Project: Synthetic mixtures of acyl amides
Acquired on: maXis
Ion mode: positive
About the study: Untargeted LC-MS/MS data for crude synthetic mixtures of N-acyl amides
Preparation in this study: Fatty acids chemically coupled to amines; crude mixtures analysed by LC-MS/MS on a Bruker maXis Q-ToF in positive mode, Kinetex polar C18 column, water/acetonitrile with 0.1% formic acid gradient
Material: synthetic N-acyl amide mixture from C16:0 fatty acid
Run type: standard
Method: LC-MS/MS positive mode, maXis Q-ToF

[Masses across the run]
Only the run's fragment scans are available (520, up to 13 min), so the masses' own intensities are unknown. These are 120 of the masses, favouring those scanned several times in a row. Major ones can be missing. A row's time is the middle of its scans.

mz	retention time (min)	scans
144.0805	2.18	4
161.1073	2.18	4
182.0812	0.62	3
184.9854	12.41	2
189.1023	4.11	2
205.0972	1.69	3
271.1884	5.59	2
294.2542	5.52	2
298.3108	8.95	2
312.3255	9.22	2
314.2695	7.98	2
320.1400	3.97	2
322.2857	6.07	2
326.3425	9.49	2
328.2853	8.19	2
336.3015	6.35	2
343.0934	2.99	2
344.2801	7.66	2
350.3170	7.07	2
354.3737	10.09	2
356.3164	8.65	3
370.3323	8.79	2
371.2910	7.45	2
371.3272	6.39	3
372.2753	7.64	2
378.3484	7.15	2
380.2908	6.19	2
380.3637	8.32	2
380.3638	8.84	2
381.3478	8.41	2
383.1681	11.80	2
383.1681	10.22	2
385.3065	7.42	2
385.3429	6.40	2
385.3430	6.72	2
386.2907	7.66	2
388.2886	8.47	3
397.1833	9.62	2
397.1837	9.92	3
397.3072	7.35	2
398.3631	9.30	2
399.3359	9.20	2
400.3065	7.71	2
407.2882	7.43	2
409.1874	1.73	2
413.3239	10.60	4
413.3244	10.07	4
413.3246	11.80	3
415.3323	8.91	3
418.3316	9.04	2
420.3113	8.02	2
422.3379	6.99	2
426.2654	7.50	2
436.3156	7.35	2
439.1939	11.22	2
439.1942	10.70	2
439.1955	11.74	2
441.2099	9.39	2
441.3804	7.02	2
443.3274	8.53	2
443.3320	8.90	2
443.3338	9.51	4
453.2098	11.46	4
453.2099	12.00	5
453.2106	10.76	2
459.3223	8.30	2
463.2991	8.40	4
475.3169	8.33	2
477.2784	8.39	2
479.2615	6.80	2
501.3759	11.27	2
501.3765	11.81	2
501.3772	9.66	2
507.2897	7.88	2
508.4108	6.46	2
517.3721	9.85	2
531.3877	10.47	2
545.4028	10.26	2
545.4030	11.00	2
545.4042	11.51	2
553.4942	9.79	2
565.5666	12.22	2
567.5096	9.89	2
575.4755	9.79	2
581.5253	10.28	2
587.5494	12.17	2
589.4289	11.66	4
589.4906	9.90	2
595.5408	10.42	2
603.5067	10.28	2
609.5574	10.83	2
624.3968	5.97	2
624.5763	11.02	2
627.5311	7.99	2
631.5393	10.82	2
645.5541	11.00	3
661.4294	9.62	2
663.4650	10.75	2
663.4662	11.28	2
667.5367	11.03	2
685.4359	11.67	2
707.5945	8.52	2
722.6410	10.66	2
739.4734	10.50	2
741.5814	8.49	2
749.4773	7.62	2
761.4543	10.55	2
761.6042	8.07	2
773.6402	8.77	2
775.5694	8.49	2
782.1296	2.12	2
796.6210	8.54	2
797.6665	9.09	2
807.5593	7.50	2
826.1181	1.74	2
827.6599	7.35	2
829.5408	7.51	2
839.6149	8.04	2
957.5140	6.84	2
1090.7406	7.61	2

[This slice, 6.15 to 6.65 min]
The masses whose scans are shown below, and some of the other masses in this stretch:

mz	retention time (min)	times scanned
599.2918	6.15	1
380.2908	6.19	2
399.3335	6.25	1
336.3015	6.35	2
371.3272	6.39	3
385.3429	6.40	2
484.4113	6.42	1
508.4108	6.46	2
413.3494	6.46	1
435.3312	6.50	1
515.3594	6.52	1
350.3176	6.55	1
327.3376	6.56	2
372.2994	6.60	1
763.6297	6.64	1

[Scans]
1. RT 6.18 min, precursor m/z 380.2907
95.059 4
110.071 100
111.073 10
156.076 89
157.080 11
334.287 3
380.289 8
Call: Ion C21H38N3O3+, likely [M+H]+ of C21H37N3O3; structure open. Class: Carboxylic acids and derivatives.
Assigned peaks:
  380.289 precursor
  156.076 C6H10N3O2+
  110.071 C5H8N3+
Possible structures for C21H37N3O3 [M+H]+ (probability):
  3-(1H-imidazol-5-yl)-2-(pentadecanoylamino)propanoic acid, CCCCCCCCCCCCCCC(=O)NC(Cc1cnc[nH]1)C(=O)O (in silico), p=9%
  His-C15:0, CCCCCCCCCCCCCCC(=O)NC(Cc1ncc[nH]1)C(=O)O, p=5%
  other, p=86%

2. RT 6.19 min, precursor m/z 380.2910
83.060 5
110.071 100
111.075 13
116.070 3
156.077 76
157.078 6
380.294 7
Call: Ion C21H38N3O3+, likely [M+H]+ of C21H37N3O3; structure open.
Assigned peaks:
  380.294 precursor
  156.077 C6H10N3O2+
  110.071 C5H8N3+
  83.060 C4H7N2+
Possible structures for C21H37N3O3 [M+H]+ (probability):
  3-(1H-imidazol-5-yl)-2-(pentadecanoylamino)propanoic acid, CCCCCCCCCCCCCCC(=O)NC(Cc1cnc[nH]1)C(=O)O (in silico), p=9%
  His-C15:0, CCCCCCCCCCCCCCC(=O)NC(Cc1ncc[nH]1)C(=O)O, p=5%
  other, p=86%

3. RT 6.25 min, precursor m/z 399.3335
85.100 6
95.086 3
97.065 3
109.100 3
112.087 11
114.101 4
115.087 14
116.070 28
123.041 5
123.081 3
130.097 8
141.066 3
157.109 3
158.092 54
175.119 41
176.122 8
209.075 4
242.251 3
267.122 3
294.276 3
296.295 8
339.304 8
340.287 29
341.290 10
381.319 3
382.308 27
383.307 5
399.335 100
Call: Neutral formula C21H42N4O3 ([M+H]+); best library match Arg-C15:0, SMILES CCCCCCCCCCCCCCC(=O)NC(CCCN=C(N)N)C(=O)O. The spectrum does not place double bonds or branches.
Assigned peaks:
  399.335 precursor
  296.295 C19H38NO+ (loss of C2H5N3O2)
  175.119 C6H15N4O2+
  158.092 C6H12N3O2+
  157.109 C6H13N4O+
  141.066 C6H9N2O2+
  130.097 C5H12N3O+
  116.070 C5H10NO2+
  115.087 C5H11N2O+
  112.087 C5H10N3+
  85.100 C6H13+

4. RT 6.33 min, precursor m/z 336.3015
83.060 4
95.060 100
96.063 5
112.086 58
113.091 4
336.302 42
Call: Ion C20H38N3O+, likely [M+H]+ of C20H37N3O; structure open. Class: Fatty Acyls.
Assigned peaks:
  336.302 precursor
  112.086 C5H10N3+
  95.060 C5H7N2+
  83.060 C4H7N2+

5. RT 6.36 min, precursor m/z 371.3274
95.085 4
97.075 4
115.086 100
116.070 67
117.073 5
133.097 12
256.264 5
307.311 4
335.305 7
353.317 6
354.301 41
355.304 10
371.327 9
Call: Neutral formula C21H42N2O3 ([M+H]+); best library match Ornithine-C16:0, SMILES CCCCCCCCCCCCCCCC(=O)NC(CCCN)C(=O)O. The spectrum does not place double bonds or branches.
Assigned peaks:
  371.327 precursor
  335.305 C21H39N2O+ (loss of 2 H2O)
  307.311 C20H39N2+ (loss of CH2O2 + H2O)
  133.097 C5H13N2O2+
  116.070 C5H10NO2+
  115.086 C5H11N2O+
  97.075 C5H9N2+
  95.085 C7H11+

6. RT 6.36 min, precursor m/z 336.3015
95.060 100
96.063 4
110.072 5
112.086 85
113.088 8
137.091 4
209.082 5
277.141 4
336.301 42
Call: Ion C20H38N3O+, likely [M+H]+ of C20H37N3O; structure open. Class: Fatty Acyls.
Assigned peaks:
  336.301 precursor
  112.086 C5H10N3+
  110.072 C5H8N3+
  95.060 C5H7N2+

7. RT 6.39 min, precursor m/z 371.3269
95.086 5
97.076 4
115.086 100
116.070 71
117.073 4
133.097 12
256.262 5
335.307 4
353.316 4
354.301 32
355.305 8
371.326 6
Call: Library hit: Ornithine-C16:0; C21H42N2O3; [M+H]+; CCCCCCCCCCCCCCCC(=O)NC(CCCN)C(=O)O. Chain, branch and double-bond positions are not determined.
Assigned peaks:
  371.326 precursor
  256.262 C16H34NO+ (loss of C5H9NO2)
  133.097 C5H13N2O2+
  116.070 C5H10NO2+
  115.086 C5H11N2O+
  97.076 C5H9N2+
  95.086 C7H11+

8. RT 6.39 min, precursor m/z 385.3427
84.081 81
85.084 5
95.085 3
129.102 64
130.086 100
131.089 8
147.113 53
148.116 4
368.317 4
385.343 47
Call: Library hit: Lys-C16:0; C22H44N2O3; [M+H]+; CCCCCCCCCCCCCCCC(=O)NC(CCCCN)C(=O)O. The isomer CCCCCCCCCCCCCCCC(=O)NCCCCC(N)C(=O)O fits about as well. (Organic acids and derivatives > Carboxylic acids and derivatives).
Assigned peaks:
  385.343 precursor
  147.113 C6H15N2O2+
  130.086 C6H12NO2+
  129.102 C6H13N2O+
  95.085 C7H11+
  84.081 C5H10N+

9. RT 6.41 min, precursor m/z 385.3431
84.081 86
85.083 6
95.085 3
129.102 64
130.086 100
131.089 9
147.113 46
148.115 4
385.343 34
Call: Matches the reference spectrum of Lys-C16:0. Formula C22H44N2O3, ion [M+H]+, structure CCCCCCCCCCCCCCCC(=O)NC(CCCCN)C(=O)O. The spectrum does not separate it from CCCCCCCCCCCCCCCC(=O)NCCCCC(N)C(=O)O.
Assigned peaks:
  385.343 precursor
  147.113 C6H15N2O2+
  130.086 C6H12NO2+
  129.102 C6H13N2O+
  95.085 C7H11+
  84.081 C5H10N+

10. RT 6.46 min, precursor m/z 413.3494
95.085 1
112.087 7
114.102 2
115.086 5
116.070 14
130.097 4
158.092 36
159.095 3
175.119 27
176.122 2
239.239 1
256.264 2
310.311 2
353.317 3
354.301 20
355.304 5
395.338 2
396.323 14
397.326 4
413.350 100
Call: Putatively C16:0 N-Acyl Arginine (C22H44N4O3, [M+H]+): C(CCCCCCCCCC)CCCCC(=O)NC(CCCN=C(N)N)C(=O)O The spectrum does not place double bonds or branches.
Assigned peaks:
  413.350 precursor
  395.338 C22H43N4O2+ (loss of H2O)
  310.311 C20H40NO+ (loss of C2H5N3O2)
  256.264 C16H34NO+ (loss of C6H11N3O2)
  175.119 C6H15N4O2+
  158.092 C6H12N3O2+
  130.097 C5H12N3O+
  116.070 C5H10NO2+
  115.086 C5H11N2O+
  114.102 C5H12N3+
  112.087 C5H10N3+
  95.085 C7H11+

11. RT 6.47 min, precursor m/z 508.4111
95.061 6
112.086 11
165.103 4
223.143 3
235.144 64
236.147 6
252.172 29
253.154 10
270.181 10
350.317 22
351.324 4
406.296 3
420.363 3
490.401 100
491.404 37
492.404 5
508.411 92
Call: Fragments with one fitting formula: 112.086 C5H10N3+, 95.061 C5H7N2+.

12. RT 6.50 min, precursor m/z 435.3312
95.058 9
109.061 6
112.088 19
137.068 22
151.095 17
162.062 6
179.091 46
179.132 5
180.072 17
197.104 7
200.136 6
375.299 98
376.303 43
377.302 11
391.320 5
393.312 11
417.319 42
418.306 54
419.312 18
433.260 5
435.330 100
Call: Comes out with scan 10, and together they fit one molecule, C22H44N4O3, as [M+H]+ there and [M+Na]+ here. So this ion is probably C22H44N4NaO3+.

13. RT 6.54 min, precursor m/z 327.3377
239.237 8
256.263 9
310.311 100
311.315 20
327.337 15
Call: Ion C20H43N2O+, likely [M+H]+ of C20H42N2O; structure open.
Assigned peaks:
  327.337 precursor
  310.311 C20H40NO+ (loss of NH3)
  256.263 C16H34NO+ (loss of C4H9N)
  239.237 C16H31O+ (loss of C4H12N2)

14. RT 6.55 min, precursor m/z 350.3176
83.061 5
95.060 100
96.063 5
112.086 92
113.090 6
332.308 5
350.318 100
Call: Ion C21H40N3O+, likely [M+H]+ of C21H39N3O; structure open.
Assigned peaks:
  350.318 precursor
  112.086 C5H10N3+
  95.060 C5H7N2+
  83.061 C4H7N2+

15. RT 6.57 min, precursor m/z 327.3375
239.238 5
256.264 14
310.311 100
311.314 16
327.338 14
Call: C20H43N2O+ fits the precursor's mass; [M+H]+ of C20H42N2O. Structure not assigned.

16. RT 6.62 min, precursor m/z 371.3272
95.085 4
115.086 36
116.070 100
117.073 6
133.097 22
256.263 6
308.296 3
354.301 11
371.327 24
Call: The ion is C21H43N2O3+. Class: Carboxylic acids and derivatives.
Assigned peaks:
  371.327 precursor
  354.301 C21H40NO3+ (loss of NH3)
  256.263 C16H34NO+ (loss of C5H9NO2)
  133.097 C5H13N2O2+
  116.070 C5H10NO2+
  115.086 C5H11N2O+

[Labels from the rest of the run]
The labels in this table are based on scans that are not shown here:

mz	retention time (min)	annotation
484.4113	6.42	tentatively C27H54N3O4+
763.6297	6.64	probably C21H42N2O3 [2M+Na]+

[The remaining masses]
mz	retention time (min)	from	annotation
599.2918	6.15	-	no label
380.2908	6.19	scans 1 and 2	probably C21H37N3O3 [M+H]+
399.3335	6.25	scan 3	putatively Arg-C15:0 or an isomer, C21H42N4O3 [M+H]+
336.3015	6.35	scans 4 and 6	probably C20H37N3O [M+H]+
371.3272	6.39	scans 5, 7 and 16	putatively Ornithine-C16:0 or an isomer, C21H42N2O3 [M+H]+
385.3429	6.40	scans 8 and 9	putatively Lys-C16:0 or an isomer, C22H44N2O3 [M+H]+
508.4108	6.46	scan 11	no label
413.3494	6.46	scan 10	putatively C16:0 N-Acyl Arginine or an isomer, C22H44N4O3 [M+H]+
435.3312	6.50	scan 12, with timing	probably [M+Na]+ of the molecule that gives 413.3494 (putatively C16:0 N-Acyl Arginine or an isomer)
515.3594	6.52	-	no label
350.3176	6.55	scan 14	probably C21H39N3O [M+H]+
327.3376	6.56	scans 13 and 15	probably C20H42N2O [M+H]+
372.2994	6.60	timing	probably [M+Na]+ of the molecule that gives 350.3176 (C21H39N3O)

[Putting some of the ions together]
- At 6.46 min, 2 masses probably come from one molecule, putatively C16:0 N-Acyl Arginine or an isomer (C22H44N4O3): 413.3494 [M+H]+ and 435.3312 [M+Na]+.
- At 6.55 min, 2 masses probably come from one molecule, C21H39N3O: 350.3176 [M+H]+ and 372.2994 [M+Na]+.